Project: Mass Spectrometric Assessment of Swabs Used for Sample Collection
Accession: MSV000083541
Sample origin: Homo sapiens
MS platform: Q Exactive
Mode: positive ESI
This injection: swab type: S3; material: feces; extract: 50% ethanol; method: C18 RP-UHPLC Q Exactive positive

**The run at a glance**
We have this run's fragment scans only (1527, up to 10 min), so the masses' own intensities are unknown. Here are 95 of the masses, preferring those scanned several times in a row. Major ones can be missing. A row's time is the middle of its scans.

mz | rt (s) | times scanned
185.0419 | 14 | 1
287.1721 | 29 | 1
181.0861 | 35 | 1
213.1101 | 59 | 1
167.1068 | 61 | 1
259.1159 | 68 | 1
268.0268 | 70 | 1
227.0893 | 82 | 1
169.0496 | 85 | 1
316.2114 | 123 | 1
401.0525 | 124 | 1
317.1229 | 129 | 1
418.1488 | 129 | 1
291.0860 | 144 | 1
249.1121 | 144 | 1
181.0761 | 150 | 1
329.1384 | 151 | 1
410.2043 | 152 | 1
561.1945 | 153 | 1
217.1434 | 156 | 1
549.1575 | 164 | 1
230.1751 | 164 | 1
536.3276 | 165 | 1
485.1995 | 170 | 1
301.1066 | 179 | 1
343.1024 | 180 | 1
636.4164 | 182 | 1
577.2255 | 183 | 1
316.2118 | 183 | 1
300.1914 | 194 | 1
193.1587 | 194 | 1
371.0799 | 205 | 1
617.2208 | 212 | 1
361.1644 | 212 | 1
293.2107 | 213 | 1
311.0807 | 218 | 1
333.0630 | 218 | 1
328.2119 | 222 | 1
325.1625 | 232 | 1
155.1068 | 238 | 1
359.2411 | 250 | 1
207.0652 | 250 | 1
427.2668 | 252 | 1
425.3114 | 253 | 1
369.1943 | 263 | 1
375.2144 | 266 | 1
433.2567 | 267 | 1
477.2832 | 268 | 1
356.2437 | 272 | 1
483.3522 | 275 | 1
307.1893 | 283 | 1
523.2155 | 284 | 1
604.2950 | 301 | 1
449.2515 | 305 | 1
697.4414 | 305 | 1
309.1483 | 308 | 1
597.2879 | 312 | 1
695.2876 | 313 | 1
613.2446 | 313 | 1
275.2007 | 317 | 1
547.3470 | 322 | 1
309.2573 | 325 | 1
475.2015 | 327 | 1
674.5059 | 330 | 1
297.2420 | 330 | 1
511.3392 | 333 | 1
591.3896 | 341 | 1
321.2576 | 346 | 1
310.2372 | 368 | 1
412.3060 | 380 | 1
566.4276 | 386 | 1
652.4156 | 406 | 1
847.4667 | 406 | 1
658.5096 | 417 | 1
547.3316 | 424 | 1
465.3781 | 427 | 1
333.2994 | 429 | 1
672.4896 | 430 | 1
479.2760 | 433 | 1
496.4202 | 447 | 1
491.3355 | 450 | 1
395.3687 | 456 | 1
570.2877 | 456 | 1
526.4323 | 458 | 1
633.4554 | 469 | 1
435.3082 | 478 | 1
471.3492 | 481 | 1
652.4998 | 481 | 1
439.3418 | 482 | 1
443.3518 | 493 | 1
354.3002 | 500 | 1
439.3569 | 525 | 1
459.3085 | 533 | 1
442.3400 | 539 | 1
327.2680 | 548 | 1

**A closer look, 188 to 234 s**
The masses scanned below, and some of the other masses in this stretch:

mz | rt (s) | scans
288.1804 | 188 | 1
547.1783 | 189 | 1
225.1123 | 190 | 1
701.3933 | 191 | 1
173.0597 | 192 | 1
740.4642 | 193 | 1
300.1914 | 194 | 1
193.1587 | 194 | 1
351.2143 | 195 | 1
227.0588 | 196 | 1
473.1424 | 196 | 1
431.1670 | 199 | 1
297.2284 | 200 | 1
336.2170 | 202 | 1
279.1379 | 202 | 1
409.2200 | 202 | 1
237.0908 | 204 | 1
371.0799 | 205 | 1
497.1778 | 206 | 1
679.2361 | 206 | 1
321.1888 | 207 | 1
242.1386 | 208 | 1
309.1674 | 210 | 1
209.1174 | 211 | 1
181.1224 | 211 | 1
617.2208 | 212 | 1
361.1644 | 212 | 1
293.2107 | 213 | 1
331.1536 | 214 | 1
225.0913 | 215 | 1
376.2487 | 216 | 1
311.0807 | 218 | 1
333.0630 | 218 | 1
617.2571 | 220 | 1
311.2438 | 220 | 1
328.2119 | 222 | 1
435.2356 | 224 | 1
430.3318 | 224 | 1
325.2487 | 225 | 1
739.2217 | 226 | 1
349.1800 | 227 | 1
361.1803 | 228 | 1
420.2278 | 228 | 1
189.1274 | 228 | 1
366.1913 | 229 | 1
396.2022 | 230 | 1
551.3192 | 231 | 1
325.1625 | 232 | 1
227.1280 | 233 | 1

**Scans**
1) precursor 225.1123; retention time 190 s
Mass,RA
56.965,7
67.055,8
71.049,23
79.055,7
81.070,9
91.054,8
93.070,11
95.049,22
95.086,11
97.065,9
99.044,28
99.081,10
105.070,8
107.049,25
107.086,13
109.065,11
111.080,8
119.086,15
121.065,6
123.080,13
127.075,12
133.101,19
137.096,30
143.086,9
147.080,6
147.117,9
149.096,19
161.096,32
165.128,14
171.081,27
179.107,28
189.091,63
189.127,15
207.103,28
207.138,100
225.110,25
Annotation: Likely formula C12H16O4 ([M+H]+, ion C12H17O4+). Confidence 0.82.
Peak assignments:
  m/z 225.110 precursor
  m/z 207.103 C12H15O3+
  m/z 189.091 C12H13O2+
  m/z 179.107 C11H15O2+
  m/z 171.081 C12H11O+
  m/z 161.096 C11H13O+
  m/z 149.096 C10H13O+
  m/z 147.117 C11H15+
  m/z 147.080 C10H11O+
  m/z 143.086 C11H11+
  m/z 137.096 C9H13O+
  m/z 133.101 C10H13+
  m/z 127.075 C7H11O2+
  m/z 123.080 C8H11O+
  m/z 121.065 C8H9O+
  m/z 119.086 C9H11+
  m/z 111.080 C7H11O+
  m/z 109.065 C7H9O+
  m/z 107.086 C8H11+
  m/z 107.049 C7H7O+
  m/z 105.070 C8H9+
  m/z 99.081 C6H11O+
  m/z 99.044 C5H7O2+
  m/z 97.065 C6H9O+
  m/z 95.086 C7H11+
  m/z 95.049 C6H7O+
  m/z 93.070 C7H9+
  m/z 91.054 C7H7+
  m/z 81.070 C6H9+
  m/z 79.055 C6H7+
  m/z 71.049 C4H7O+
  m/z 67.055 C5H7+

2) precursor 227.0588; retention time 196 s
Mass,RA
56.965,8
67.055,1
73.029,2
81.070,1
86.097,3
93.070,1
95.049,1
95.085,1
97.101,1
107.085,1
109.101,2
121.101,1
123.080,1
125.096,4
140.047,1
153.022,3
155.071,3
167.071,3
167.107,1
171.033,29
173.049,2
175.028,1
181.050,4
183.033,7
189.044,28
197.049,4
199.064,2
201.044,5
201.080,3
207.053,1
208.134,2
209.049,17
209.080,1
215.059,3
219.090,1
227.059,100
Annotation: Likely metal adduct ion. Confidence 0.64.

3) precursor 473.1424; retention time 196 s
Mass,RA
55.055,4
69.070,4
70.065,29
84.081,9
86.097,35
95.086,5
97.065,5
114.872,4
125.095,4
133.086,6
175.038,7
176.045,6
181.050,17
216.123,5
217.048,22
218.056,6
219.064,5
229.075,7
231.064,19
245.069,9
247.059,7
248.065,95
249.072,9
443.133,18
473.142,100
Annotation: Neutral losses: CH2O to 443.133. Fragments with one fitting formula: 133.086 C6H13O3+, 97.065 C6H9O+, 95.086 C7H11+, 86.097 C5H12N+, 84.081 C5H10N+, 70.065 C4H8N+.

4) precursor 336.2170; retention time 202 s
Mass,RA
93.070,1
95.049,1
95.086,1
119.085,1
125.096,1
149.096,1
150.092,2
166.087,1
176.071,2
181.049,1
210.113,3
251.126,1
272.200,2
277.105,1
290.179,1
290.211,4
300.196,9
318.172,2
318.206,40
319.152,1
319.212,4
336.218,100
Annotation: Likely formula C19H29NO4 ([M+H]+, ion C19H30NO4+). Confidence 0.87.
Peak assignments:
  m/z 336.218 precursor
  m/z 318.206 C19H28NO3+
  m/z 300.196 C19H26NO2+
  m/z 290.211 C18H28NO2+
  m/z 272.200 C18H26NO+
  m/z 210.113 C11H16NO3+
  m/z 176.071 C10H10NO2+
Structure candidates for C19H29NO4 [M+H]+, most likely first:
  Cinnabaramide A, CCCCCCC1C(=O)NC2(C(O)C3C=CCCC3)C(=O)OC12C, p=28%
  something else, p=72%

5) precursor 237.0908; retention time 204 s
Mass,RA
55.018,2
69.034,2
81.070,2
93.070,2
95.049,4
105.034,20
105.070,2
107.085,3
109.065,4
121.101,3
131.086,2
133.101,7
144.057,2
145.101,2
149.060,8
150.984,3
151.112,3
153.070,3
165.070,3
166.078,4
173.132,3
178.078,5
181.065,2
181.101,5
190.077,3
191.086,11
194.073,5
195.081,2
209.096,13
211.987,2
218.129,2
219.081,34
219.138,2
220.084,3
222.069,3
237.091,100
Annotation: Ion formula C16H13O2+; adduct and structure open. Confidence 1.00.
Peak assignments:
  m/z 237.091 precursor
  m/z 219.081 C16H11O+
  m/z 209.096 C15H13O+
  m/z 195.081 C14H11O+
  m/z 194.073 C14H10O+•
  m/z 191.086 C15H11+
  m/z 181.101 C14H13+
  m/z 181.065 C13H9O+
  m/z 178.078 C14H10+•
  m/z 166.078 C13H10+•
  m/z 165.070 C13H9+
  m/z 153.070 C12H9+
  m/z 149.060 C9H9O2+
  m/z 105.070 C8H9+
  m/z 105.034 C7H5O+
  m/z 95.049 C6H7O+
  m/z 69.034 C4H5O+
  m/z 55.018 C3H3O+

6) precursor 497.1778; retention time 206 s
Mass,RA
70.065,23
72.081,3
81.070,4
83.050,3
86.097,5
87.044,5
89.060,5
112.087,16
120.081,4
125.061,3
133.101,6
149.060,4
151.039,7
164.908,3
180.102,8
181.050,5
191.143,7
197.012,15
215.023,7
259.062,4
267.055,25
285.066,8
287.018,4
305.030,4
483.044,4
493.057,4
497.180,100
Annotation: Fragments with one fitting formula: 133.101 C10H13+, 120.081 C8H10N+, 112.087 C5H10N3+, 89.060 C4H9O2+, 87.044 C4H7O2+, 86.097 C5H12N+, 83.050 C5H7O+, 81.070 C6H9+, 72.081 C4H10N+, 70.065 C4H8N+.

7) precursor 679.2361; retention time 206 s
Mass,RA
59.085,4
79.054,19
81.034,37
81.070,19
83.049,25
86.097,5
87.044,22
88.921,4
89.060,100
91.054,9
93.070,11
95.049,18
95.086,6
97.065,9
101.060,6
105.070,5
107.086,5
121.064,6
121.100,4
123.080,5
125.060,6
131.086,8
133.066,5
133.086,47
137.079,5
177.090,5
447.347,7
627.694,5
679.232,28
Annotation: Fragments with one fitting formula: 133.086 C6H13O3+, 131.086 C10H11+, 125.060 C7H9O2+, 107.086 C8H11+, 105.070 C8H9+, 101.060 C5H9O2+, 97.065 C6H9O+, 95.086 C7H11+, 95.049 C6H7O+, 93.070 C7H9+, 91.054 C7H7+, 89.060 C4H9O2+, 87.044 C4H7O2+, 86.097 C5H12N+, 83.049 C5H7O+, 81.070 C6H9+, 81.034 C5H5O+, 79.054 C6H7+. Ranked ion formulas (unconfirmed): C36H39O13+, score 0.16.

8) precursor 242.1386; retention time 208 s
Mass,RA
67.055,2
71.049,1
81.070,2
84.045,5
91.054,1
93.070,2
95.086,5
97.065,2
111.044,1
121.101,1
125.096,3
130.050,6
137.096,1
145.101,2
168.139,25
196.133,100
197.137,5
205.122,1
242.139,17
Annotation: Likely formula C12H19NO4 ([M+H]+, ion C12H20NO4+). Confidence 0.88. Class: Carboxylic acids and derivatives.
Peak assignments:
  m/z 242.139 precursor
  m/z 196.133 C11H18NO2+
  m/z 168.139 C10H18NO+
  m/z 130.050 C5H8NO3+
  m/z 95.086 C7H11+
  m/z 84.045 C4H6NO+

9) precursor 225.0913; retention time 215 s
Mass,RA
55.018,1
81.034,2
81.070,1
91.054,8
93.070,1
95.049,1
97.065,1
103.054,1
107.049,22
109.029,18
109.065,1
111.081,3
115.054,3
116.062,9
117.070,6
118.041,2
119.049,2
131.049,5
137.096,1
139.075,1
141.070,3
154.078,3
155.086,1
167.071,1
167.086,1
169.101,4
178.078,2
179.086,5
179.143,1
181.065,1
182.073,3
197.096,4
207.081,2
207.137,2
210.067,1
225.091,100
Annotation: Ion formula C15H13O2+; adduct and structure open. Confidence 1.00.
Peak assignments:
  m/z 225.091 precursor
  m/z 207.081 C15H11O+
  m/z 197.096 C14H13O+
  m/z 182.073 C13H10O+•
  m/z 181.065 C13H9O+
  m/z 179.086 C14H11+
  m/z 169.101 C13H13+
  m/z 155.086 C12H11+
  m/z 154.078 C12H10+•
  m/z 141.070 C11H9+
  m/z 131.049 C9H7O+
  m/z 119.049 C8H7O+
  m/z 117.070 C9H9+
  m/z 116.062 C9H8+•
  m/z 115.054 C9H7+
  m/z 109.029 C6H5O2+
  m/z 107.049 C7H7O+
  m/z 103.054 C8H7+
  m/z 95.049 C6H7O+
  m/z 91.054 C7H7+
  m/z 81.034 C5H5O+
  m/z 55.018 C3H3O+

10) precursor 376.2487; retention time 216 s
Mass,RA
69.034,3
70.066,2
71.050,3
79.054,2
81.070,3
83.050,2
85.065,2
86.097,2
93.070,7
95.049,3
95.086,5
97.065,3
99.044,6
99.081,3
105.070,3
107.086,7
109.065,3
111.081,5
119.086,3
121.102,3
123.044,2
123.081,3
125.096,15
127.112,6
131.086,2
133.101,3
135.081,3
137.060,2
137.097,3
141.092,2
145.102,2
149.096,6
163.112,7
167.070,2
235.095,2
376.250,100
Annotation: Tentative composition C22H34NO4+. Confidence 0.83.
Peak assignments:
  m/z 376.250 precursor
  m/z 167.070 C9H11O3+
  m/z 163.112 C11H15O+
  m/z 149.096 C10H13O+
  m/z 145.102 C11H13+
  m/z 141.092 C8H13O2+
  m/z 137.097 C9H13O+
  m/z 137.060 C8H9O2+
  m/z 135.081 C9H11O+
  m/z 133.101 C10H13+
  m/z 131.086 C10H11+
  m/z 127.112 C8H15O+
  m/z 125.096 C8H13O+
  m/z 123.081 C8H11O+
  m/z 123.044 C7H7O2+
  m/z 121.102 C9H13+
  m/z 119.086 C9H11+
  m/z 111.081 C7H11O+
  m/z 109.065 C7H9O+
  m/z 107.086 C8H11+
  m/z 105.070 C8H9+
  m/z 99.081 C6H11O+
  m/z 99.044 C5H7O2+
  m/z 97.065 C6H9O+
  m/z 95.086 C7H11+
  m/z 95.049 C6H7O+
  m/z 93.070 C7H9+
  m/z 86.097 C5H12N+
  m/z 85.065 C5H9O+
  m/z 83.050 C5H7O+
  m/z 81.070 C6H9+
  m/z 79.054 C6H7+
  m/z 71.050 C4H7O+
  m/z 70.066 C4H8N+
  m/z 69.034 C4H5O+

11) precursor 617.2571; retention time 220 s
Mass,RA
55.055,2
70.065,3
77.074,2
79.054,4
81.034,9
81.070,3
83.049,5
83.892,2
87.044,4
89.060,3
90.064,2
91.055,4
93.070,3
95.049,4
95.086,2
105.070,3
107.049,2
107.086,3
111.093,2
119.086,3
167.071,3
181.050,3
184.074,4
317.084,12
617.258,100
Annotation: Fragments with one fitting formula: 167.071 C9H11O3+, 119.086 C9H11+, 107.086 C8H11+, 107.049 C7H7O+, 105.070 C8H9+, 95.086 C7H11+, 95.049 C6H7O+, 93.070 C7H9+, 91.055 C7H7+, 89.060 C4H9O2+, 87.044 C4H7O2+, 83.049 C5H7O+, 81.070 C6H9+, 81.034 C5H5O+, 79.054 C6H7+, 70.065 C4H8N+, 55.055 C4H7+.

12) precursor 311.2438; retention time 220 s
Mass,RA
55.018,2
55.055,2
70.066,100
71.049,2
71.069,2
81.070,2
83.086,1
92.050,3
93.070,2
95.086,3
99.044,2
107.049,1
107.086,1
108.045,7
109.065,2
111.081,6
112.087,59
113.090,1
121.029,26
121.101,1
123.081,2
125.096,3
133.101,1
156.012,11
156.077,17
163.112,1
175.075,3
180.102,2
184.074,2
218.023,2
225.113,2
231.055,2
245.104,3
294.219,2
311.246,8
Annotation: Level 4: C16H31N4O2+.
Peak assignments:
  m/z 311.246 precursor
  m/z 156.077 C6H10N3O2+
  m/z 121.029 C7H5O2+
  m/z 112.087 C5H10N3+
  m/z 111.081 C7H11O+
  m/z 108.045 C6H6NO+
  m/z 70.066 C4H8N+

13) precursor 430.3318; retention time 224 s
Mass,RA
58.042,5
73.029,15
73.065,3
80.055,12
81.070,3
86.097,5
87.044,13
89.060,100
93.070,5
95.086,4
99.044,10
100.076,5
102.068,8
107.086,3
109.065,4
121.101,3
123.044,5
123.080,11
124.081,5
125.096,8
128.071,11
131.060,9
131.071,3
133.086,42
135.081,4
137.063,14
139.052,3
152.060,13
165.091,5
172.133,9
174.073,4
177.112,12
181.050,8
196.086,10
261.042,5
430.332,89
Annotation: Tentative composition C27H44NO3+. Confidence 0.59.
Peak assignments:
  m/z 430.332 precursor
  m/z 172.133 C9H18NO2+
  m/z 165.091 C10H13O2+
  m/z 128.071 C6H10NO2+
  m/z 125.096 C8H13O+
  m/z 123.080 C8H11O+
  m/z 123.044 C7H7O2+
  m/z 109.065 C7H9O+
  m/z 100.076 C5H10NO+
  m/z 99.044 C5H7O2+
  m/z 95.086 C7H11+
  m/z 93.070 C7H9+
  m/z 87.044 C4H7O2+
  m/z 86.097 C5H12N+
  m/z 73.029 C3H5O2+

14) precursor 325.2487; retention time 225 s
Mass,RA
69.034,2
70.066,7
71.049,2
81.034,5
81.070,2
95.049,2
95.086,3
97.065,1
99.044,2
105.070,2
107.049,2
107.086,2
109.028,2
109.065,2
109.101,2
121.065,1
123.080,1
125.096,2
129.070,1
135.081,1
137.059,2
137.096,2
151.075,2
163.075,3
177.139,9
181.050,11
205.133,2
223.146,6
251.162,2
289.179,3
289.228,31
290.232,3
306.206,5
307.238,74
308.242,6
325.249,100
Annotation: Likely formula C18H32N2O3 ([M+H]+, ion C18H33N2O3+). Confidence 0.86.
Peak assignments:
  m/z 325.249 precursor
  m/z 307.238 C18H31N2O2+
  m/z 289.228 C18H29N2O+
  m/z 177.139 C11H17N2+
  m/z 95.086 C7H11+
  m/z 81.034 C5H5O+
  m/z 70.066 C4H8N+

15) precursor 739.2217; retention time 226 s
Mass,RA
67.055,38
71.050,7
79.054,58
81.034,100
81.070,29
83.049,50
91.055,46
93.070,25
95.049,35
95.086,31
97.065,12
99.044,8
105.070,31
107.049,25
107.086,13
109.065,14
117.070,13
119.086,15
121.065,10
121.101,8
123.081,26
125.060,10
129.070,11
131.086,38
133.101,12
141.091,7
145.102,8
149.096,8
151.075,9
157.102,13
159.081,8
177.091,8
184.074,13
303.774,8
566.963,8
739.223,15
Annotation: Ranked ion formulas (unconfirmed): C37H39O16+, score 0.69; C35H40NaO16+, score 0.08. The first would be C37H38O16 as [M+H]+. Under C37H39O16+: assigned ions: 177.091 C11H13O2+, 159.081 C11H11O+, 157.102 C12H13+, 151.075 C9H11O2+, 149.096 C10H13O+, 145.102 C11H13+, 141.091 C8H13O2+, 133.101 C10H13+, 131.086 C10H11+, 129.070 C10H9+, 125.060 C7H9O2+, 123.081 C8H11O+, 121.101 C9H13+, 121.065 C8H9O+, 119.086 C9H11+, 117.070 C9H9+, 109.065 C7H9O+, 107.086 C8H11+, 107.049 C7H7O+, 105.070 C8H9+, 99.044 C5H7O2+, 97.065 C6H9O+, 95.086 C7H11+, 95.049 C6H7O+, 93.070 C7H9+, 91.055 C7H7+, 83.049 C5H7O+, 81.070 C6H9+, 81.034 C5H5O+, 79.054 C6H7+, 71.050 C4H7O+, 67.055 C5H7+.

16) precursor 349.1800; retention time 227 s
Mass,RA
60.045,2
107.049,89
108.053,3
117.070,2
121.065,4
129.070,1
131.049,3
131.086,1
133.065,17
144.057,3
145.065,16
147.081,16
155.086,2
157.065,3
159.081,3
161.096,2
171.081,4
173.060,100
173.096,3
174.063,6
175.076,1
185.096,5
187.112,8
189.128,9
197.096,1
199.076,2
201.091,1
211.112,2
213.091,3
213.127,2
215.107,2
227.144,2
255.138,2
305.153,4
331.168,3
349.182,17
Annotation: Tentative composition C23H25O3+. Confidence 0.58.
Peak assignments:
  m/z 349.182 precursor
  m/z 305.153 C21H21O2+
  m/z 189.128 C13H17O+
  m/z 187.112 C13H15O+
  m/z 185.096 C13H13O+
  m/z 173.060 C11H9O2+
  m/z 147.081 C10H11O+
  m/z 145.065 C10H9O+
  m/z 133.065 C9H9O+
  m/z 121.065 C8H9O+
  m/z 107.049 C7H7O+

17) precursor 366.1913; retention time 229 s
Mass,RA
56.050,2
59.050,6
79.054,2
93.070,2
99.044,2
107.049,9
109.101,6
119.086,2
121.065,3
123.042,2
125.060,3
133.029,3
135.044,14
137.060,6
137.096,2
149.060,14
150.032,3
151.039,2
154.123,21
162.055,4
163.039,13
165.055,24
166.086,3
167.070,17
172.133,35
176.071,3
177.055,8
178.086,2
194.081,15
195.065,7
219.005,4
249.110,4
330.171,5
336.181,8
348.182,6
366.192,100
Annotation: Tentative composition C19H28NO6+. Confidence 0.63.
Peak assignments:
  m/z 366.192 precursor
  m/z 348.182 C19H26NO5+
  m/z 336.181 C18H26NO5+
  m/z 330.171 C19H24NO4+
  m/z 195.065 C10H11O4+
  m/z 194.081 C10H12NO3+
  m/z 178.086 C10H12NO2+
  m/z 177.055 C10H9O3+
  m/z 176.071 C10H10NO2+
  m/z 172.133 C9H18NO2+
  m/z 167.070 C9H11O3+
  m/z 166.086 C9H12NO2+
  m/z 165.055 C9H9O3+
  m/z 163.039 C9H7O3+
  m/z 162.055 C9H8NO2+
  m/z 154.123 C9H16NO+
  m/z 151.039 C8H7O3+
  m/z 149.060 C9H9O2+
  m/z 137.096 C9H13O+
  m/z 137.060 C8H9O2+
  m/z 135.044 C8H7O2+
  m/z 133.029 C8H5O2+
  m/z 125.060 C7H9O2+
  m/z 121.065 C8H9O+
  m/z 119.086 C9H11+
  m/z 109.101 C8H13+
  m/z 107.049 C7H7O+
  m/z 99.044 C5H7O2+
  m/z 93.070 C7H9+
  m/z 79.054 C6H7+
  m/z 59.050 C3H7O+
  m/z 56.050 C3H6N+

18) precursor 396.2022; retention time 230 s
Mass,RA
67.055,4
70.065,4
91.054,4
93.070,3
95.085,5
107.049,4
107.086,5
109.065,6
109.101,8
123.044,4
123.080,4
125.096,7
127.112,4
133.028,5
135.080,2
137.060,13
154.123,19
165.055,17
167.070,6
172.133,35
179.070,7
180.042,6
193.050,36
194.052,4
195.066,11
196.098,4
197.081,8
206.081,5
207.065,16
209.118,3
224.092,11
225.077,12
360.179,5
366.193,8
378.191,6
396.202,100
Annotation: Best formula C20H29NO7 as [M+H]+; not identified further.
Peak assignments:
  m/z 396.202 precursor
  m/z 378.191 C20H28NO6+
  m/z 366.193 C19H28NO6+
  m/z 225.077 C11H13O5+
  m/z 224.092 C11H14NO4+
  m/z 209.118 C12H17O3+
  m/z 207.065 C11H11O4+
  m/z 206.081 C11H12NO3+
  m/z 197.081 C10H13O4+
  m/z 196.098 C10H14NO3+
  m/z 195.066 C10H11O4+
  m/z 193.050 C10H9O4+
  m/z 180.042 C9H8O4+•
  m/z 179.070 C10H11O3+
  m/z 172.133 C9H18NO2+
  m/z 167.070 C9H11O3+
  m/z 165.055 C9H9O3+
  m/z 154.123 C9H16NO+
  m/z 137.060 C8H9O2+
  m/z 135.080 C9H11O+
  m/z 133.028 C8H5O2+
  m/z 127.112 C8H15O+
  m/z 125.096 C8H13O+
  m/z 123.080 C8H11O+
  m/z 123.044 C7H7O2+
  m/z 109.101 C8H13+
  m/z 109.065 C7H9O+
  m/z 107.086 C8H11+
  m/z 107.049 C7H7O+
  m/z 95.085 C7H11+
  m/z 93.070 C7H9+
  m/z 91.054 C7H7+
  m/z 70.065 C4H8N+
  m/z 67.055 C5H7+

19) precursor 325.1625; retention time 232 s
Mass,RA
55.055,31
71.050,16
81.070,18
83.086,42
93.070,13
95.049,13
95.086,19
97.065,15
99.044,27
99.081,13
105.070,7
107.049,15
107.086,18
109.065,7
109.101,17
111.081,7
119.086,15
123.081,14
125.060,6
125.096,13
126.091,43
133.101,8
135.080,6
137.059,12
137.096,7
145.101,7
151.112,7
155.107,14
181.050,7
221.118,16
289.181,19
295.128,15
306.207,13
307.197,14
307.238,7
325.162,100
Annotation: Fragments with one fitting formula: 155.107 C9H15O2+, 151.112 C10H15O+, 145.101 C11H13+, 137.096 C9H13O+, 135.080 C9H11O+, 133.101 C10H13+, 126.091 C7H12NO+, 125.096 C8H13O+, 125.060 C7H9O2+, 123.081 C8H11O+, 119.086 C9H11+, 111.081 C7H11O+, 109.101 C8H13+, 109.065 C7H9O+, 107.086 C8H11+, 107.049 C7H7O+, 105.070 C8H9+, 99.081 C6H11O+, 99.044 C5H7O2+, 97.065 C6H9O+, 95.086 C7H11+, 95.049 C6H7O+, 93.070 C7H9+, 83.086 C6H11+, 81.070 C6H9+, 71.050 C4H7O+, 55.055 C4H7+.

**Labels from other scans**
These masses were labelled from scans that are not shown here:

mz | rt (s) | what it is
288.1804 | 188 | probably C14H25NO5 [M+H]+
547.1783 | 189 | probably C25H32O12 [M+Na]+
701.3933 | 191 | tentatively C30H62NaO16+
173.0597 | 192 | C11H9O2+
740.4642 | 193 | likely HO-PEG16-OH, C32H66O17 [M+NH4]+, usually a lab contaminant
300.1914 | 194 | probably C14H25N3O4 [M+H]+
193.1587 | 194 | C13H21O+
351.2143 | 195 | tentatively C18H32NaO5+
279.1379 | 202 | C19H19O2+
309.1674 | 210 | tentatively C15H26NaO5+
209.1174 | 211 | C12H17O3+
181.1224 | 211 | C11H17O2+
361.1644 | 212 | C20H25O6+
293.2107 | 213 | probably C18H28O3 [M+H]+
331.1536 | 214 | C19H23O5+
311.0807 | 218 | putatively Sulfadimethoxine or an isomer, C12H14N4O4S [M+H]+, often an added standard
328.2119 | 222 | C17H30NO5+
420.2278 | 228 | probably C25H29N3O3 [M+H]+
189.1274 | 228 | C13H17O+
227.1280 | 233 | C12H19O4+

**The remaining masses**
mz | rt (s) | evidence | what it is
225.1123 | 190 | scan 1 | probably C12H16O4 [M+H]+
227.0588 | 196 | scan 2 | probably a metal adduct ion
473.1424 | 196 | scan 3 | unknown
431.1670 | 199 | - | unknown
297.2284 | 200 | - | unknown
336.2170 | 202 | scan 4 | probably C19H29NO4 [M+H]+
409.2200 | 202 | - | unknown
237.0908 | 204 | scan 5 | C16H13O2+
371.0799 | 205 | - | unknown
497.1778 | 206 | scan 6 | unknown
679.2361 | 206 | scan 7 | unknown
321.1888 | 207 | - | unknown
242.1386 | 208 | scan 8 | probably C12H19NO4 [M+H]+
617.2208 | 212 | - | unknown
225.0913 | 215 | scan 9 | C15H13O2+
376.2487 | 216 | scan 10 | tentatively C22H34NO4+
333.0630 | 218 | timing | probably [M+Na]+ of the molecule that gives 311.0807 (putatively Sulfadimethoxine or an isomer), often an added standard
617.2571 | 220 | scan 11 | unknown
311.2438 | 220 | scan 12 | C16H31N4O2+
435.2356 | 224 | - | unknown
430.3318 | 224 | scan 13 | tentatively C27H44NO3+
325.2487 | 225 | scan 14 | probably C18H32N2O3 [M+H]+
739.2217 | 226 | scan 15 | unknown
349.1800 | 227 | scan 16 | tentatively C23H25O3+
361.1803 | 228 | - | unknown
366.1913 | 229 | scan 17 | tentatively C19H28NO6+
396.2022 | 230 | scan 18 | probably C20H29NO7 [M+H]+
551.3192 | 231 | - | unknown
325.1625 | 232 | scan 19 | unknown

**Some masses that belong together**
- At 218 s, 2 masses probably come from one molecule, putatively Sulfadimethoxine or an isomer (C12H14N4O4S), often an added standard: 311.0807 [M+H]+ and 333.0630 [M+Na]+.